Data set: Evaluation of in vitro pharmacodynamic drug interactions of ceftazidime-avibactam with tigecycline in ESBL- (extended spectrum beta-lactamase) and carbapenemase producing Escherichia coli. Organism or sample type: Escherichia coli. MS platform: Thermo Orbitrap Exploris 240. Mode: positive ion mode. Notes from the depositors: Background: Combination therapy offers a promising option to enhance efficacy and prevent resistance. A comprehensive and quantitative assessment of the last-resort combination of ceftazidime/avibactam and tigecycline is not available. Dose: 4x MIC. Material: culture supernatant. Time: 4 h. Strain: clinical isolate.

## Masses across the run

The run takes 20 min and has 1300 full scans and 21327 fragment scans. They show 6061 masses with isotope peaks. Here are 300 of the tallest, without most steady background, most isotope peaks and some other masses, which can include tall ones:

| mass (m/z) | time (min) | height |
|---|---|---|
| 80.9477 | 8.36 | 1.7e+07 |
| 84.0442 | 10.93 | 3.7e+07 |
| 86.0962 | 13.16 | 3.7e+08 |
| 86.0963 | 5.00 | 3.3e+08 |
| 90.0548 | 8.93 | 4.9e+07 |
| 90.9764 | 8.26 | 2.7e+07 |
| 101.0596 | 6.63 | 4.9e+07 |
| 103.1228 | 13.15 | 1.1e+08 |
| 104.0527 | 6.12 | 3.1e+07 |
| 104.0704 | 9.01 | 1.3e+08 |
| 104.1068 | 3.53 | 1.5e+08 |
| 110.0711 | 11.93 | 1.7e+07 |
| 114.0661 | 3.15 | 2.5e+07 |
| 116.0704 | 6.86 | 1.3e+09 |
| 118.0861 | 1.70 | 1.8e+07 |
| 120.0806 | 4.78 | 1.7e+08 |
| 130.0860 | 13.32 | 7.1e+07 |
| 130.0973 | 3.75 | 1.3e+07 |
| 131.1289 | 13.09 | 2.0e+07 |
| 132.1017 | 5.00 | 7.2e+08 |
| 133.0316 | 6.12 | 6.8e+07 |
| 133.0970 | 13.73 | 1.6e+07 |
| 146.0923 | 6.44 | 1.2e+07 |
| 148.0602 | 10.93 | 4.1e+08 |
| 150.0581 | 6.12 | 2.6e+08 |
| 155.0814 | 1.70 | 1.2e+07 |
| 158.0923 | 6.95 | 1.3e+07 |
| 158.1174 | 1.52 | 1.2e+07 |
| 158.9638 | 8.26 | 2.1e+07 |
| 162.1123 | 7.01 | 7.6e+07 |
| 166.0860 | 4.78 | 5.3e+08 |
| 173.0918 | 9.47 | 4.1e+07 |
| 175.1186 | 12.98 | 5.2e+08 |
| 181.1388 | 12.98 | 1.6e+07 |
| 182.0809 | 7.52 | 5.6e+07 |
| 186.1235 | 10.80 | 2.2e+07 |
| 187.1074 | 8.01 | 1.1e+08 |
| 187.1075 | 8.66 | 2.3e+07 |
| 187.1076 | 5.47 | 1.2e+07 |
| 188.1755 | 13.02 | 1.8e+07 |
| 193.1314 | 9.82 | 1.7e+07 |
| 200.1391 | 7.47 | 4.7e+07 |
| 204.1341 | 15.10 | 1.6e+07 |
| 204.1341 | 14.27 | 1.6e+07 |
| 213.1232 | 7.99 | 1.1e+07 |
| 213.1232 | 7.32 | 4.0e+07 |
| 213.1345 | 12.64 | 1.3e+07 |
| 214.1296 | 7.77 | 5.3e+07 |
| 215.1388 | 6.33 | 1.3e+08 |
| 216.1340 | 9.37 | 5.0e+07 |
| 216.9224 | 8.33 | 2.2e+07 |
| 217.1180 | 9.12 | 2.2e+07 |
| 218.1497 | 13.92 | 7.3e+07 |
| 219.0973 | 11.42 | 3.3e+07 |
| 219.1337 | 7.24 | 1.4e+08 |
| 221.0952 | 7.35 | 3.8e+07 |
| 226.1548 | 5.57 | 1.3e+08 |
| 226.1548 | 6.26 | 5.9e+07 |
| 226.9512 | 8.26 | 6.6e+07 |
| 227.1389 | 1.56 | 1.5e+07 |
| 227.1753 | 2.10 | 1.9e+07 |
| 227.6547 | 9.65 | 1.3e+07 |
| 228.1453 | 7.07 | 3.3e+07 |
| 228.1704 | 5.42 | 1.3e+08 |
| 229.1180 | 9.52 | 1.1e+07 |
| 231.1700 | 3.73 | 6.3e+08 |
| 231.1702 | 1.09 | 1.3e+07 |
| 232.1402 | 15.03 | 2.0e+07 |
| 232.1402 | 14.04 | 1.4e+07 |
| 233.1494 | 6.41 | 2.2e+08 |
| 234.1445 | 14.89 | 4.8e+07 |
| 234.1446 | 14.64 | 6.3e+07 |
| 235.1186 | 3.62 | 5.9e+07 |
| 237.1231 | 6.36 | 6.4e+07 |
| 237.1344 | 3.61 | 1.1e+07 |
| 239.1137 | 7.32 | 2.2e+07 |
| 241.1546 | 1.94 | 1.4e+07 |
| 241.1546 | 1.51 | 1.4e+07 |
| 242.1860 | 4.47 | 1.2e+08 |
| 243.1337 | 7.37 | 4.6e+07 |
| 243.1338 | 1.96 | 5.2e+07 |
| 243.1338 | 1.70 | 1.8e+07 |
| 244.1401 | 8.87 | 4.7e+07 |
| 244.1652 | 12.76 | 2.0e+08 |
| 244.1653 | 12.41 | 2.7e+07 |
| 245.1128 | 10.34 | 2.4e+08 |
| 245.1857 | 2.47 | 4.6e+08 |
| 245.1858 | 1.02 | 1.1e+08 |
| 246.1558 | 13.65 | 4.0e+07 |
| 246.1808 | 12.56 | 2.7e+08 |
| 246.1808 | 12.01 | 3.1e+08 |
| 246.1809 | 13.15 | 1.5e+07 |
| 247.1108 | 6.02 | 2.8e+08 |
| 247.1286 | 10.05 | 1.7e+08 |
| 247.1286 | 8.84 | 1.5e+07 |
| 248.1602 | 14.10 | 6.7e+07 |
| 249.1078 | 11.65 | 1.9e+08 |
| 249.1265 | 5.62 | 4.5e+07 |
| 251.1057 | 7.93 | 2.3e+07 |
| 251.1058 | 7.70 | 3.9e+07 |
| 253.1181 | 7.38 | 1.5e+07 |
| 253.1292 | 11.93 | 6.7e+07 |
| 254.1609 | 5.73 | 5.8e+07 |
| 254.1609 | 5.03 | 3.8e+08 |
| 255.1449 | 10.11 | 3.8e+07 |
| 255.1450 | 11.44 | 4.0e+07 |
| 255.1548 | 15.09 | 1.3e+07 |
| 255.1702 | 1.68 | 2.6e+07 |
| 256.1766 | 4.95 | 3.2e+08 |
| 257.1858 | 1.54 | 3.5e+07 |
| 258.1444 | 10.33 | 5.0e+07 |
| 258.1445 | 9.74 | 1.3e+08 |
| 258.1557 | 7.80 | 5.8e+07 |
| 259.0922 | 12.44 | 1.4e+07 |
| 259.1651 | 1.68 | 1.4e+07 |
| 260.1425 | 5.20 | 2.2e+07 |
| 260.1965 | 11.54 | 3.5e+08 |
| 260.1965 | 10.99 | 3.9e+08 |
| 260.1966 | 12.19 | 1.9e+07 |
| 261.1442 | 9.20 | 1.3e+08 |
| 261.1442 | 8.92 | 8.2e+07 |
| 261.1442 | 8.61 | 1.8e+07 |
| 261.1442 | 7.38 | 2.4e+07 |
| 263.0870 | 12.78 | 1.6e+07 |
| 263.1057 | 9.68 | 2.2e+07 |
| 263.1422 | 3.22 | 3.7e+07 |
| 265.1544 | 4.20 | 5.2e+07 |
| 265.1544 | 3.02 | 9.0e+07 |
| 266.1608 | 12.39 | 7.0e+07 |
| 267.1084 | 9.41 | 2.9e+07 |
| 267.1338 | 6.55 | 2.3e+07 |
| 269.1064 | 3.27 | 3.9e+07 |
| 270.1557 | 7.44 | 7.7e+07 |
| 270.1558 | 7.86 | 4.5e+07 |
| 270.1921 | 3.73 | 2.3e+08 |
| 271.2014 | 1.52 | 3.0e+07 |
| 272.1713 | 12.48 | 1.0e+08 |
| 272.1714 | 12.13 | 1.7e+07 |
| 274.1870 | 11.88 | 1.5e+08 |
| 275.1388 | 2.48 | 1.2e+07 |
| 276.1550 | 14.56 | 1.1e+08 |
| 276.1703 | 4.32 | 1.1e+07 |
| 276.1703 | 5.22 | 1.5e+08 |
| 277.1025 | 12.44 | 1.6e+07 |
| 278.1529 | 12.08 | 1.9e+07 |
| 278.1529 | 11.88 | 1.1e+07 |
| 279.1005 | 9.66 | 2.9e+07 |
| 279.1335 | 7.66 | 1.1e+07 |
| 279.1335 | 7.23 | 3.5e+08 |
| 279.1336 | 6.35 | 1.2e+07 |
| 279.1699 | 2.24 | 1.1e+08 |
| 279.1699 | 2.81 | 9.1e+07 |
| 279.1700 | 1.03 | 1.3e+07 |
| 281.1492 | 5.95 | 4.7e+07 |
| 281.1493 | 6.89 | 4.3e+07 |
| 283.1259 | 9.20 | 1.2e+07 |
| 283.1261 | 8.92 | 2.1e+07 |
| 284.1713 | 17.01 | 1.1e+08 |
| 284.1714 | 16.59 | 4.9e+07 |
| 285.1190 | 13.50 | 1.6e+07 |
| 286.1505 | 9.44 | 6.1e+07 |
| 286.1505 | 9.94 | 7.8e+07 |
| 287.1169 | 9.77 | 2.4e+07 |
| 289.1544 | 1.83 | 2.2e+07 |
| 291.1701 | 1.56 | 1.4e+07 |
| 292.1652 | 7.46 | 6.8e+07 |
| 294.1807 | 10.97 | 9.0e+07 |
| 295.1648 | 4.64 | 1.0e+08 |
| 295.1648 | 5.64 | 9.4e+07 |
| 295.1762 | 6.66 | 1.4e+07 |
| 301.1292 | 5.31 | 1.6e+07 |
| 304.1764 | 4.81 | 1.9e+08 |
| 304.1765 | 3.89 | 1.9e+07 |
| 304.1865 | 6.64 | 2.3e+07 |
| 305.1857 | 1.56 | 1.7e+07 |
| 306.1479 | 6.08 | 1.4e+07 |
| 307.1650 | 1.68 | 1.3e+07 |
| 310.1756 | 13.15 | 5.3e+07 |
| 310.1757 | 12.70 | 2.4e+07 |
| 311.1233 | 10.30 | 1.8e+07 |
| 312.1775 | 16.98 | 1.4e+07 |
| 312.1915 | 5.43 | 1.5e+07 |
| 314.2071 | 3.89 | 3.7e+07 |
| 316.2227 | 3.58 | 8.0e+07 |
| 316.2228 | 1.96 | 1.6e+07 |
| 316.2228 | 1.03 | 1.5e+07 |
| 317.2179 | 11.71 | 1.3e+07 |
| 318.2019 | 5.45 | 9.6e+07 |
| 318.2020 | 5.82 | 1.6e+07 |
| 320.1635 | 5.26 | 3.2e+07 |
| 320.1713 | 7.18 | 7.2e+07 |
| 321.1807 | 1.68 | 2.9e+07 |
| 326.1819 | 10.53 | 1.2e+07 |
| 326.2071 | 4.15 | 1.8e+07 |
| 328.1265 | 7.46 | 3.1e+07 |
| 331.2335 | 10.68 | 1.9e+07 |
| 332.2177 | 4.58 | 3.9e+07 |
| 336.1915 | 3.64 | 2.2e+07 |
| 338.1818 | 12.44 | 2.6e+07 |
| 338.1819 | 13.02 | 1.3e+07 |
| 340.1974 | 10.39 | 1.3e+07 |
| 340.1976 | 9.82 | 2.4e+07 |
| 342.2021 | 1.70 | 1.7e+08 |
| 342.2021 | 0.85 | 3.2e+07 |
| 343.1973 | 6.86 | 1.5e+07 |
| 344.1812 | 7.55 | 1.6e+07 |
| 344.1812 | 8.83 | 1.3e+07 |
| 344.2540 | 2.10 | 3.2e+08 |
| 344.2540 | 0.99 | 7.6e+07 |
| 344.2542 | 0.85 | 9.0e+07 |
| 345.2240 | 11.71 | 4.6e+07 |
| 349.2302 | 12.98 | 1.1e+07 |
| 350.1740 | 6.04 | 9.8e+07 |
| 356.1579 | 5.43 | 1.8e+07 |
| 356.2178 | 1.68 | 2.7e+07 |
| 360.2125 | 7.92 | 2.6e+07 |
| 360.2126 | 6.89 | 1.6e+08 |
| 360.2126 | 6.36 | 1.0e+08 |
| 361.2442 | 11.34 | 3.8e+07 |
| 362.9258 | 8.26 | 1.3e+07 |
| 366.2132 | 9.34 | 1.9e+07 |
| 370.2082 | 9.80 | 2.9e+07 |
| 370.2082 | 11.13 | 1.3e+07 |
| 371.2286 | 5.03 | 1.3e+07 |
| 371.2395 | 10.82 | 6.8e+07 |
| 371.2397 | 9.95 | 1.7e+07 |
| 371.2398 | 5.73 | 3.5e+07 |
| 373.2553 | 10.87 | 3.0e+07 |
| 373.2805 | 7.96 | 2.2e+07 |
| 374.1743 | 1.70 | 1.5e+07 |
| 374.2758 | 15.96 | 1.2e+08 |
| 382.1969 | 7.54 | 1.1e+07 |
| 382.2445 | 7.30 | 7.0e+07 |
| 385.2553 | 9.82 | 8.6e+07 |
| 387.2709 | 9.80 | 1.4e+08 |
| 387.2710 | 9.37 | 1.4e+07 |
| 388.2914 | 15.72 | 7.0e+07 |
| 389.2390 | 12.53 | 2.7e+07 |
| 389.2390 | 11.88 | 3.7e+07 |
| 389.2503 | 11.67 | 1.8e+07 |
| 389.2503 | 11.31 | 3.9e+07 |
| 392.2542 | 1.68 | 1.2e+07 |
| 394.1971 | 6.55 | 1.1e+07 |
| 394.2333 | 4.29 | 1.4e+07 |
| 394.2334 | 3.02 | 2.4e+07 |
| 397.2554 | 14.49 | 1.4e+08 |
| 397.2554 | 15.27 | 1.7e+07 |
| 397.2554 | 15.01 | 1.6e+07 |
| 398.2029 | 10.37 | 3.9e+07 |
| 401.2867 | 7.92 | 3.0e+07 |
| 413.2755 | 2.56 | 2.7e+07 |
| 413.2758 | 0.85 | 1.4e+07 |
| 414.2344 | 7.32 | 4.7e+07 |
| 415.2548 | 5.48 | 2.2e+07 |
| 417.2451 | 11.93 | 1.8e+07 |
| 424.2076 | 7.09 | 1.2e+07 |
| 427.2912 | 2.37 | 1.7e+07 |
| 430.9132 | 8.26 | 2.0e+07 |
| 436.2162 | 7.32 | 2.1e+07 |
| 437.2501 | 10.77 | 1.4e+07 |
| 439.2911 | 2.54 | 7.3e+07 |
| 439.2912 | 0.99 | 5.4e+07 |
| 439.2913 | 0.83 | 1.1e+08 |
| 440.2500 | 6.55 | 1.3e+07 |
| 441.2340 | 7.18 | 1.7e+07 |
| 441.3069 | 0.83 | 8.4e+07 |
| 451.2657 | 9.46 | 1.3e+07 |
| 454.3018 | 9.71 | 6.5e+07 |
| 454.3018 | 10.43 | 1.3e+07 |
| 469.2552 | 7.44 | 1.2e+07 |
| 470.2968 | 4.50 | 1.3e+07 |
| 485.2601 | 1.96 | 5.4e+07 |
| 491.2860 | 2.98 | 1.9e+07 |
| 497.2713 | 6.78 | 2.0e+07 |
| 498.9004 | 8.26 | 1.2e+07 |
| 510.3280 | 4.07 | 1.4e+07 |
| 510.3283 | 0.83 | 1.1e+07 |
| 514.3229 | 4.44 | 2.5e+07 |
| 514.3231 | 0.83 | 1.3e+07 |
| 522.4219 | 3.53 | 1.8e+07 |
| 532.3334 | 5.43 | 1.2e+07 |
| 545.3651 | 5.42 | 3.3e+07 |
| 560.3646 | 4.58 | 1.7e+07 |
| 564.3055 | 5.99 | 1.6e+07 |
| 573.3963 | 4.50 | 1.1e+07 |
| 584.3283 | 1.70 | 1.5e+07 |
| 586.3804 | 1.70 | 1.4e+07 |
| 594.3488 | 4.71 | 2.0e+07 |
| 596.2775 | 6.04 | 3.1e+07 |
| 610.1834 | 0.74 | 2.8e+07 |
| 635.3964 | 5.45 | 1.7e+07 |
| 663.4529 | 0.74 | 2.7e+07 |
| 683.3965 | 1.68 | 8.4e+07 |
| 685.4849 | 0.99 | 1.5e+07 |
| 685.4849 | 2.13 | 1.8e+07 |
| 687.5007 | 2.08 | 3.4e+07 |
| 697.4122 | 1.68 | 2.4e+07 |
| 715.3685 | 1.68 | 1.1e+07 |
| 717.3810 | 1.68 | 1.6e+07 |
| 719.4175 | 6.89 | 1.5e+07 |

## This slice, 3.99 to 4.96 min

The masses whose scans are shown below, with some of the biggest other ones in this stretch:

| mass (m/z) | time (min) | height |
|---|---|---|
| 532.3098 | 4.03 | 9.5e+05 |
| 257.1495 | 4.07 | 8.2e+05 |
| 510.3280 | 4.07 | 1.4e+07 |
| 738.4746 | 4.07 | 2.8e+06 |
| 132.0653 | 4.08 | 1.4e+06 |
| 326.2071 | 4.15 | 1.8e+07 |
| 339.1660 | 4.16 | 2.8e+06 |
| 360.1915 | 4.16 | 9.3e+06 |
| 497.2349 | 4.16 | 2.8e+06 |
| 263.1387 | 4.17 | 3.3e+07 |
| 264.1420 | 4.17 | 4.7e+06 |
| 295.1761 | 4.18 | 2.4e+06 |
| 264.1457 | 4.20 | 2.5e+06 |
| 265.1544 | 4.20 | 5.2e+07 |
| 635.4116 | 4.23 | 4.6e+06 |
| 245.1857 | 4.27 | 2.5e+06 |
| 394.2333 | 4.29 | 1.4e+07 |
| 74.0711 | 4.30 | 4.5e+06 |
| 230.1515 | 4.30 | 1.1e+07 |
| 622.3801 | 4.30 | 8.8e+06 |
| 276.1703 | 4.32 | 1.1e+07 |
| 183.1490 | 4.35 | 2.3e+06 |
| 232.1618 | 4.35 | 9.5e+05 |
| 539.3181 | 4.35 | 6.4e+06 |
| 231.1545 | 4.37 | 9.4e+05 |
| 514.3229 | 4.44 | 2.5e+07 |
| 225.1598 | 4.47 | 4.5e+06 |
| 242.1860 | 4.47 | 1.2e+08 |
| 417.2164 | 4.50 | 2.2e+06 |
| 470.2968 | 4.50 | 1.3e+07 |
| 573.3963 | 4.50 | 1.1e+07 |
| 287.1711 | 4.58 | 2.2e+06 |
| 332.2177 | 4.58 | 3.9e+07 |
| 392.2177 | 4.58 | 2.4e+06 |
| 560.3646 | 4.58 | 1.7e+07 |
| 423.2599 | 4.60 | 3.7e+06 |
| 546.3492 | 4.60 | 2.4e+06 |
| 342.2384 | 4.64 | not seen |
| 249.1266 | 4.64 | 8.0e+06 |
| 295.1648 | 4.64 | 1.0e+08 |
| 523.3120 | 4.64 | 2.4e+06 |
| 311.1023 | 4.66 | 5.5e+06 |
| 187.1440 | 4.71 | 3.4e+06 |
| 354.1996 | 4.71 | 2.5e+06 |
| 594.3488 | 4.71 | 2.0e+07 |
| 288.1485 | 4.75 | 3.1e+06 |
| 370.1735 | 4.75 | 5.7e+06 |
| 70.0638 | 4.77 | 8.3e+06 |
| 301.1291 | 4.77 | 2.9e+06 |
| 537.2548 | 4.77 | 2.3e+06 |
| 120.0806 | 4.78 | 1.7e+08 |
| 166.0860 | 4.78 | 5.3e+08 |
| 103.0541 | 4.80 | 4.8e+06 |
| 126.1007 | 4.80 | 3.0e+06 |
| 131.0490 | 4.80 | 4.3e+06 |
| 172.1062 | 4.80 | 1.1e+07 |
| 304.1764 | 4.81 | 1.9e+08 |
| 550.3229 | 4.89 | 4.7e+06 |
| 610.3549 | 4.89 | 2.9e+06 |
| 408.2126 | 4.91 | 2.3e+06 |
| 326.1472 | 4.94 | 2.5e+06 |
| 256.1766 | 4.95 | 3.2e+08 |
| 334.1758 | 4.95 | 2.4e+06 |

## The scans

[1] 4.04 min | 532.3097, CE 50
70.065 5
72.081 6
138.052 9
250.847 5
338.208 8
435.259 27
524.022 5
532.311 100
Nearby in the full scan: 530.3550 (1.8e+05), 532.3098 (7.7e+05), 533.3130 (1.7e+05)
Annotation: Assigned product ions: 138.052 C5H9NNaO2+, 72.081 C4H10N+. Likely formula C25H43N5O6 ([M+Na]+, ion C25H43N5NaO6+). Confidence 0.98.
Candidates for C25H43N5O6 [M+Na]+, with the chance of each: 13% CCC(C)C(NC(=O)C(C)N)C(=O)NC(CC(C)C)C(=O)N1CCCC1C(=O)N1CCCC1C(=O)O; 12% CC(C)C(N)C(=O)NC(C(=O)NC(C(=O)N1CCCC1C(=O)N1CCCC1C(=O)O)C(C)C)C(C)C; 6% CC(C)CC(N)C(=O)NC(C)C(=O)NC(CC(C)C)C(=O)N1CCCC1C(=O)N1CCCC1C(=O)O; 69% something else

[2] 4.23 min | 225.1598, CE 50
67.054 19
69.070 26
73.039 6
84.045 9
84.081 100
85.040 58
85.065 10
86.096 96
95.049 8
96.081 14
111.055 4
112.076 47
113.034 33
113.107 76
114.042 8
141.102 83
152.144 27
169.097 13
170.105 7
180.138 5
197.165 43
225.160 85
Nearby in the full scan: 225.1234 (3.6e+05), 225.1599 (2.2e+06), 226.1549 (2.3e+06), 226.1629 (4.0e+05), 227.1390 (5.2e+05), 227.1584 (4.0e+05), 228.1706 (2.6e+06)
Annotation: Mass differences fit CO to 197.165, C4H8 to 169.097. Assigned product ions: 86.096 C5H12N+, 84.081 C5H10N+. Likely formula C12H20N2O2 ([M+H]+, ion C12H21N2O2+). Confidence 0.80.

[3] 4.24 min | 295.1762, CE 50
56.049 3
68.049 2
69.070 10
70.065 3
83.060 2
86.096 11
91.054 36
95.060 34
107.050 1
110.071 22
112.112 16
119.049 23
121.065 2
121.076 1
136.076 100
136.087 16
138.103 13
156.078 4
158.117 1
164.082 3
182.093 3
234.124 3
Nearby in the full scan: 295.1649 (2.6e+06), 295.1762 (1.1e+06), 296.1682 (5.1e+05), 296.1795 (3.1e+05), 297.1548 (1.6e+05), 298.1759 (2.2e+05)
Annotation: Fragment formulas: 136.076 C8H10NO+, 95.060 C5H7N2+, 91.054 C7H7+. Best ion formula, uncertain: C14H23N4O3+. Confidence 0.64. The spectrum may be mixed.

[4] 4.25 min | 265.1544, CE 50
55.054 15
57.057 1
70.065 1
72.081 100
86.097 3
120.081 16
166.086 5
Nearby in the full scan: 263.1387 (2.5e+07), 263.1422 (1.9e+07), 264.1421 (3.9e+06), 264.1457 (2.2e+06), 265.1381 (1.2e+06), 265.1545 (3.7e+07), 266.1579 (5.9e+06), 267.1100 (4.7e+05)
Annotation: Fragments: 120.081 C8H10N+, 72.081 C4H10N+. Likely Valylphenylalanine, CC(C)C(N)C(=O)NC(Cc1ccccc1)C(=O)O or a close isomer (C14H20N2O3, [M+H]+). Confidence 0.86. Likely class: Carboxylic acids and derivatives.
Candidates for C14H20N2O3 [M+H]+, with the chance of each: 44% Valylphenylalanine, CC(C)C(N)C(=O)NC(Cc1ccccc1)C(=O)O; 56% something else

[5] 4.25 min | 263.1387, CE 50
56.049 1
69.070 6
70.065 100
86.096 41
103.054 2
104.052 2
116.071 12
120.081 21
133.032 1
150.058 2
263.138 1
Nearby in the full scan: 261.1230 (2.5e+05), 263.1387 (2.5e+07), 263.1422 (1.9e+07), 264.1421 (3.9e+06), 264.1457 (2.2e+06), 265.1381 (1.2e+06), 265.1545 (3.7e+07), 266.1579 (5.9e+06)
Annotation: Best ion formula, uncertain: C14H19N2O3+. A better scan would help confirm this. Confidence 0.79.

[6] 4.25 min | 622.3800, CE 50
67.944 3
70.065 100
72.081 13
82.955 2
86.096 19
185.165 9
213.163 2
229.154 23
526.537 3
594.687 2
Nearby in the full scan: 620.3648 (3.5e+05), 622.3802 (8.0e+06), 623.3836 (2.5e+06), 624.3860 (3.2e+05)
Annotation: Low-mass fragments fit 86.096 C5H12N+, 72.081 C4H10N+, 70.065 C4H8N+.

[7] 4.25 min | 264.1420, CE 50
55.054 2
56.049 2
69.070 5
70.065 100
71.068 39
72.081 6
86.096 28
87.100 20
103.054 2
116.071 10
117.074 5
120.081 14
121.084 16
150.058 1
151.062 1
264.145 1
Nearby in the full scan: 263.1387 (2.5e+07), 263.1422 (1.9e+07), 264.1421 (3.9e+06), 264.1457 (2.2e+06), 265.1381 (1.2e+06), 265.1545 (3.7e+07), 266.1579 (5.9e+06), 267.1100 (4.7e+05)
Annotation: Best ion formula, uncertain: C14H19N2O3+. The selected precursor is its M+1 isotope peak. Confidence 0.79.

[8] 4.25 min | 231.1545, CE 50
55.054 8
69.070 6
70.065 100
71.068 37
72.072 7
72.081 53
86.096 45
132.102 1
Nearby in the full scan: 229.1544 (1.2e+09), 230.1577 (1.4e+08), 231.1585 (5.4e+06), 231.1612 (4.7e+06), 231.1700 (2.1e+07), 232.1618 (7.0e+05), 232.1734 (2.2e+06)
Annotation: Low-mass fragments fit 55.054 C4H7+. The spectrum may be mixed.

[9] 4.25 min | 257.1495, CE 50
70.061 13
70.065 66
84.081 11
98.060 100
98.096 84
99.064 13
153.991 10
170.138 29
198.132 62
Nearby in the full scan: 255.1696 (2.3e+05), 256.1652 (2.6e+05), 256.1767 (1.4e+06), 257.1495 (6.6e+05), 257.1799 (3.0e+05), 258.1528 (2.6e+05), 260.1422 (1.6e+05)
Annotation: Low-mass fragments fit 98.096 C6H12N+, 98.060 C5H8NO+, 84.081 C5H10N+, 70.065 C4H8N+.

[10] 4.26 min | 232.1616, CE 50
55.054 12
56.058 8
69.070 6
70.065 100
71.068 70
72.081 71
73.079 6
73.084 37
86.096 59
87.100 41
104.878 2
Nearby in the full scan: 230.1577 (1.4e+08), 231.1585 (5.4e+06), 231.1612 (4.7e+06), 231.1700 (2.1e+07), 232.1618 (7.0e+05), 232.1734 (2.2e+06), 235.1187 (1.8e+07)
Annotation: Unknown. The spectrum may be mixed.

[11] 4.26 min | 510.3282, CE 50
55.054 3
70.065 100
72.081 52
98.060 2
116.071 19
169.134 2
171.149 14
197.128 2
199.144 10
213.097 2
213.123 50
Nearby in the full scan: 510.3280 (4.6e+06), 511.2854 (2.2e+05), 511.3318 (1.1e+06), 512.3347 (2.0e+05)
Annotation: This mass peaks at the same time as that of scan 1, and together they fit one molecule, C25H43N5O6, as [M+Na]+ there and [M+H]+ here. Fragment formulas: 213.123 C10H17N2O3+, 116.071 C5H10NO2+, 72.081 C4H10N+, 70.065 C4H8N+. [M+H]+ of C25H43N5O6; a weak lead is CC(C)C(N)C(=O)NC(C(=O)NC(C(=O)N1CCCC1C(=O)N1CCCC1C(=O)O)C(C)C)C(C)C or something close to it. Confidence 0.53.
Candidates for C25H43N5O6 [M+H]+, with the chance of each: 47% CC(C)C(N)C(=O)NC(C(=O)NC(C(=O)N1CCCC1C(=O)N1CCCC1C(=O)O)C(C)C)C(C)C; 53% something else

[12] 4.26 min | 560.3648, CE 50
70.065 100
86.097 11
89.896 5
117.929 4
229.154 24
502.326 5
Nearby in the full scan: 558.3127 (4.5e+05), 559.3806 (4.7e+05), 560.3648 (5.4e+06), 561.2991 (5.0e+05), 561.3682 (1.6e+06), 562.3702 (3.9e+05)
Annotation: Low-mass fragments fit 86.097 C5H12N+, 70.065 C4H8N+.

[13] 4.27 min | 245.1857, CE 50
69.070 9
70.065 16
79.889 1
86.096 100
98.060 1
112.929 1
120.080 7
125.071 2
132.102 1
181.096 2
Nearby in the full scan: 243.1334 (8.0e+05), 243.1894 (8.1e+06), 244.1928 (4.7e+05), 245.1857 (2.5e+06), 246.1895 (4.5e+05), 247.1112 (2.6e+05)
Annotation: Assigned ions: 86.096 C5H12N+, 70.065 C4H8N+. [M+H]+ of C12H24N2O3; a weak lead is H-Leu-Ile-OH, CCC(C)C(NC(=O)C(N)CC(C)C)C(=O)O or something close to it. Confidence 0.57. Likely class: Carboxylic acids and derivatives.

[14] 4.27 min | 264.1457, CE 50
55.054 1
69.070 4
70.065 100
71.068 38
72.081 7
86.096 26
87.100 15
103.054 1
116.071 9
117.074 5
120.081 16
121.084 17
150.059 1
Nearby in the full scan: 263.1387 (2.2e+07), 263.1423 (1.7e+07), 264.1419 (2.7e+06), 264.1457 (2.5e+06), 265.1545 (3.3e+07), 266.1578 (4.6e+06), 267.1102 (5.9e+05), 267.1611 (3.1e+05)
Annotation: Likely formula C11H22N2O3S ([M+H]+, ion C11H23N2O3S+). The selected precursor is its M+1 isotope peak. Confidence 0.93. The spectrum may be mixed.

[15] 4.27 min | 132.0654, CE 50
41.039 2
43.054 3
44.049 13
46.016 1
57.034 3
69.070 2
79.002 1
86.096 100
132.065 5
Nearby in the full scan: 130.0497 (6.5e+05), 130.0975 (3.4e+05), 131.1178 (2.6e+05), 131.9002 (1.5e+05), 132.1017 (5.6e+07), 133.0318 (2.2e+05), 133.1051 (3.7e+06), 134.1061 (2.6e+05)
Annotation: Ion formula C5H10NO3+; adduct and structure open. Much of the strong signal is not assigned to this ion. The spectrum may be mixed.

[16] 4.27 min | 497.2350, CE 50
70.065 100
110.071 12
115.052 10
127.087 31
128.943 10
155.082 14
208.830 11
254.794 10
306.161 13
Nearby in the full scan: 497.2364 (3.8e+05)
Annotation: Low-mass fragments fit 127.087 C6H11N2O+, 70.065 C4H8N+.

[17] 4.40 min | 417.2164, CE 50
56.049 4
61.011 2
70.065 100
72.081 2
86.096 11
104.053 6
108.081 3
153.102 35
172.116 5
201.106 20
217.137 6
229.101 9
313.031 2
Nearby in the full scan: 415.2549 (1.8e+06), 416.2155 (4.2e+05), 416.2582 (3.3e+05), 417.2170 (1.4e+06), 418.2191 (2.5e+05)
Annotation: Peaks explained: 217.137 C10H21N2OS+, 201.106 C9H17N2OS+, 153.102 C8H13N2O+, 104.053 C4H10NS+, 86.096 C5H12N+, 70.065 C4H8N+. Likely formula C18H32N4O5S ([M+H]+, ion C18H33N4O5S+). Confidence 1.00.

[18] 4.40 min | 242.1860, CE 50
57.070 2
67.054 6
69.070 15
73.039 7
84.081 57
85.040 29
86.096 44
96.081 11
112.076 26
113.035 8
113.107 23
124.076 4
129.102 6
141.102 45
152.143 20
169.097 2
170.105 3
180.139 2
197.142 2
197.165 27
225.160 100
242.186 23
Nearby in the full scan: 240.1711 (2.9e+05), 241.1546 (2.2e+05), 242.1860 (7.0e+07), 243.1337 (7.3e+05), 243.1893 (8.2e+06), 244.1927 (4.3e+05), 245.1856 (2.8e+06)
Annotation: Comes out with scan 2, and together they fit one molecule, C12H20N2O2, as [M+H]+ there and [M+NH4]+ here. The ion is then C12H24N3O2+.

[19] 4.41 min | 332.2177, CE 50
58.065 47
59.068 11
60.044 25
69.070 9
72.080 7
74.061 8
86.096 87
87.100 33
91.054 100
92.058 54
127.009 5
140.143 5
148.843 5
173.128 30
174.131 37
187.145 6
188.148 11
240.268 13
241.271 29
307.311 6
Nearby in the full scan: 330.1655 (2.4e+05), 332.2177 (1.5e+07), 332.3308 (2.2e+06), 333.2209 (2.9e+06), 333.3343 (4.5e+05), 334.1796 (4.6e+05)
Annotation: Peaks explained: 91.054 C7H7+, 86.096 C5H12N+. Likely formula C15H29N3O5 ([M+H]+, ion C15H30N3O5+). Confidence 0.96.

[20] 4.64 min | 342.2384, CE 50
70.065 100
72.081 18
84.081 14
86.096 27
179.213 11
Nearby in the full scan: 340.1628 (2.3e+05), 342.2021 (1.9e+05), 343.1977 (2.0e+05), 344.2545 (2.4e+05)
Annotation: Fragments: 86.096 C5H12N+, 70.065 C4H8N+. Likely formula C17H31N3O4 ([M+H]+, ion C17H32N3O4+). Confidence 0.79.
Candidates for C17H31N3O4 [M+H]+, with the chance of each: 10% diprotin A, CCC(C)C(N)C(=O)N1CCCC1C(=O)NC(C(=O)O)C(C)CC; 4% Leu-Pro-Ile, CCC(C)C(NC(=O)C1CCCN1C(=O)C(N)CC(C)C)C(=O)O; 3% Pro-Leu-Ile, CCC(C)C(NC(=O)C(CC(C)C)NC(=O)C1CCCN1)C(=O)O; 83% something else

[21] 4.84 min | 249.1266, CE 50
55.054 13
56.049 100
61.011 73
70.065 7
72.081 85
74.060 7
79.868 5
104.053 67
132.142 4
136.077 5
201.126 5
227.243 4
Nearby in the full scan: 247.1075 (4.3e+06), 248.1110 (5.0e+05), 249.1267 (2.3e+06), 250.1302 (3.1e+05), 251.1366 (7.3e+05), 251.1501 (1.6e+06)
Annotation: Peaks explained: 72.081 C4H10N+, 61.011 C2H5S+, 56.049 C3H6N+. C10H20N2O3S, [M+H]+: met-val or an isomer (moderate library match). CSCCC(N)C(=O)NC(C(=O)O)C(C)C

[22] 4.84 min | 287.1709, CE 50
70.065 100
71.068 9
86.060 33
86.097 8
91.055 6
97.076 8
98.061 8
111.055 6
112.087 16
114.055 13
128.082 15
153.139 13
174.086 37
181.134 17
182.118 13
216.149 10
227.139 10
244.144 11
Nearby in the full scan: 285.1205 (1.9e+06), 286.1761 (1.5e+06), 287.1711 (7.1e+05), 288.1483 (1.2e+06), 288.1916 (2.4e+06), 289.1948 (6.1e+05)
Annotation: Fragments: 181.134 C10H17N2O+, 112.087 C5H10N3+, 86.060 C4H8NO+, 70.065 C4H8N+. Likely formula C12H22N4O4 ([M+H]+, ion C12H23N4O4+). Confidence 0.99.

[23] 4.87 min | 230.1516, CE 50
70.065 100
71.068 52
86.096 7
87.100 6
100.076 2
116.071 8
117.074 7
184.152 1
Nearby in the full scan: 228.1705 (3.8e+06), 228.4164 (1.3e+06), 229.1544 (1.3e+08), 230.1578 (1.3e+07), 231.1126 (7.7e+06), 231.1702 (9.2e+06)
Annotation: Low-mass fragments fit 116.071 C5H10NO2+, 86.096 C5H12N+, 70.065 C4H8N+. The spectrum may be mixed.

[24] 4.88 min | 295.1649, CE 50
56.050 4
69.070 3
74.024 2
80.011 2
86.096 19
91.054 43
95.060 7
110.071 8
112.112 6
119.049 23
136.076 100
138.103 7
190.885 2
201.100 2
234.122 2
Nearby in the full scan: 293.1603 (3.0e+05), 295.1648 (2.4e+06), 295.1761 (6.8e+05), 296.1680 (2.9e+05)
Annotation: Fragment formulas: 136.076 C8H10NO+, 91.054 C7H7+. [M+H]+ of C15H22N2O4; a weak lead is H-Tyr-Ile-OH, CCC(C)C(NC(=O)C(N)Cc1ccc(O)cc1)C(=O)O or something close to it. Confidence 0.63.
Candidates for C15H22N2O4 [M+H]+, with the chance of each: 26% H-Tyr-Ile-OH, CCC(C)C(NC(=O)C(N)Cc1ccc(O)cc1)C(=O)O; 7% H-Tyr-Leu-OH, CC(C)CC(NC(=O)C(N)Cc1ccc(O)cc1)C(=O)O; 67% something else

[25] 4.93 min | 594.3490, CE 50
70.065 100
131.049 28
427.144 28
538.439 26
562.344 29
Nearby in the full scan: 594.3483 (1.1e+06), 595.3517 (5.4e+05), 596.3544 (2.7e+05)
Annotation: Best ion formula, uncertain: C29H48N5O8+. A better scan would help confirm this. Confidence 0.77.

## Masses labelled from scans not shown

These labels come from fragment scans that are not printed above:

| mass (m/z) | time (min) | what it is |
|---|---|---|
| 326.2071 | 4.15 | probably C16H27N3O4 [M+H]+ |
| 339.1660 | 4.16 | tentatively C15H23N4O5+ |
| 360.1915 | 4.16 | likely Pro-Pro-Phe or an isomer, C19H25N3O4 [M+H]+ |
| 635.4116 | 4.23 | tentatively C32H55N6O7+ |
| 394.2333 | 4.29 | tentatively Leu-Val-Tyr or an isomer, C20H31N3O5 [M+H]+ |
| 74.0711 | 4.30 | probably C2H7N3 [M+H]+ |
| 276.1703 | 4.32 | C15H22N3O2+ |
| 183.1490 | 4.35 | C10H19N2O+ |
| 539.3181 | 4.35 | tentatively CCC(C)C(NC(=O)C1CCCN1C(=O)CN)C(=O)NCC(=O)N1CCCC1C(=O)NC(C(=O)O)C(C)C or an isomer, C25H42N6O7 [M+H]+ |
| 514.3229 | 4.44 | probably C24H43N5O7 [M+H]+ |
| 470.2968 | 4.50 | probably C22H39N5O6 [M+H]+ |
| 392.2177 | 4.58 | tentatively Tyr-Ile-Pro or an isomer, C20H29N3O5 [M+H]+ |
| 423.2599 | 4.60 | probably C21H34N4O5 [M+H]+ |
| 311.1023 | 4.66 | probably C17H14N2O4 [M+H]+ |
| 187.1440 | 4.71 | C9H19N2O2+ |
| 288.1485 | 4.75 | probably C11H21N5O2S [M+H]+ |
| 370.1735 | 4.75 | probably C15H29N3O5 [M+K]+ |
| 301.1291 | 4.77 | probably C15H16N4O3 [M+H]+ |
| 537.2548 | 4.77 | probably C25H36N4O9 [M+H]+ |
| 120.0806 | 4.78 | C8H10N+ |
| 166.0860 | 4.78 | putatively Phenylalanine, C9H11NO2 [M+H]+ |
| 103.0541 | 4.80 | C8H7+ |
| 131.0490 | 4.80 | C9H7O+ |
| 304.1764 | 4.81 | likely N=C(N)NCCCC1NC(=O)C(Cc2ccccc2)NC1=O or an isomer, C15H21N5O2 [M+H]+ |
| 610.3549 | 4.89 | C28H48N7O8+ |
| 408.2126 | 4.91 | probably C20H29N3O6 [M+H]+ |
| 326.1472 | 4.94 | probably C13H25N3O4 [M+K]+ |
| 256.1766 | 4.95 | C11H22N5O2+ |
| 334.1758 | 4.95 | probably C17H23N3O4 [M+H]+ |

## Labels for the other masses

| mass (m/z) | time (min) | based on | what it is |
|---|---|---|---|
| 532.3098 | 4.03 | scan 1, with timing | probably [M+Na]+ of the molecule that gives 510.3280 (C25H43N5O6) |
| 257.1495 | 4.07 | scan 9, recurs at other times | unknown (perhaps background, or a peak's tail) |
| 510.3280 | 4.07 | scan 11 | tentatively CC(C)C(N)C(=O)NC(C(=O)NC(C(=O)N1CCCC1C(=O)N1CCCC1C(=O)O)C(C)C)C(C)C or an isomer, C25H43N5O6 [M+H]+ |
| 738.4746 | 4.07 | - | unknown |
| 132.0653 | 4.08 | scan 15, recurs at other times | probably C5H10NO3+ (the spectrum may be mixed) (perhaps background, or a peak's tail) |
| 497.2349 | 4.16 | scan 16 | unknown |
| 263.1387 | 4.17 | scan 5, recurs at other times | tentatively C14H19N2O3+ (perhaps background, or a peak's tail) |
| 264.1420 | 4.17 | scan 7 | perhaps an isotope peak of C14H19N2O3+ |
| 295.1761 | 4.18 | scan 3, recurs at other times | tentatively C14H23N4O3+ (the spectrum may be mixed) (perhaps background, or a peak's tail) |
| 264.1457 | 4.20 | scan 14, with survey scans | probably an isotope peak of 263.1422 |
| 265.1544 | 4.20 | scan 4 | likely Valylphenylalanine or an isomer, C14H20N2O3 [M+H]+ |
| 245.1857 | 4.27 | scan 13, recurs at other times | tentatively H-Leu-Ile-OH or an isomer, C12H24N2O3 [M+H]+ (perhaps background, or a peak's tail) |
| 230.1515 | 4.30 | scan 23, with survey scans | probably an isotope peak of 229.1543 |
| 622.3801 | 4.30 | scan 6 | unknown |
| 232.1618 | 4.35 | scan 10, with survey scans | probably an isotope peak of 229.1543 |
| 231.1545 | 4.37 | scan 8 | unknown |
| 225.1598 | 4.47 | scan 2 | probably C12H20N2O2 [M+H]+ |
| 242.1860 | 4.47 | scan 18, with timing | probably [M+NH4]+ of the molecule that gives 225.1598 (C12H20N2O2) |
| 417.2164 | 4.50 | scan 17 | probably C18H32N4O5S [M+H]+ |
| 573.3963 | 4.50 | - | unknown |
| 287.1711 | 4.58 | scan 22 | probably C12H22N4O4 [M+H]+ |
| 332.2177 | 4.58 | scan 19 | probably C15H29N3O5 [M+H]+ |
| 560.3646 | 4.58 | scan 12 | unknown |
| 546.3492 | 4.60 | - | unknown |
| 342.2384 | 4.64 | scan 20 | probably C17H31N3O4 [M+H]+ (not in the survey scan, so doubtful) |
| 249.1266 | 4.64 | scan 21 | tentatively met-val or an isomer, C10H20N2O3S [M+H]+ |
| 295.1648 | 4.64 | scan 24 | tentatively H-Tyr-Ile-OH or an isomer, C15H22N2O4 [M+H]+ |
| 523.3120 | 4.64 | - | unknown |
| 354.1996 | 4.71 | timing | probably [M+Na]+ of the molecule that gives 370.1735 (C15H29N3O5) |
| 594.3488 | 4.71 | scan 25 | tentatively C29H48N5O8+ |
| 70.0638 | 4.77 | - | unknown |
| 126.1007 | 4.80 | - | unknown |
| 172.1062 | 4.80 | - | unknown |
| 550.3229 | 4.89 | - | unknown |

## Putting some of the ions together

- At 4.07 min, 2 masses probably come from one molecule, tentatively CC(C)C(N)C(=O)NC(C(=O)NC(C(=O)N1CCCC1C(=O)N1CCCC1C(=O)O)C(C)C)C(C)C or an isomer (C25H43N5O6): 510.3280 [M+H]+ and 532.3098 [M+Na]+.
- At 4.47 min, 2 masses probably come from one molecule, C12H20N2O2: 225.1598 [M+H]+ and 242.1860 [M+NH4]+.
- At 4.75 min, 2 masses probably come from one molecule, C15H29N3O5: 370.1735 [M+K]+ and 354.1996 [M+Na]+.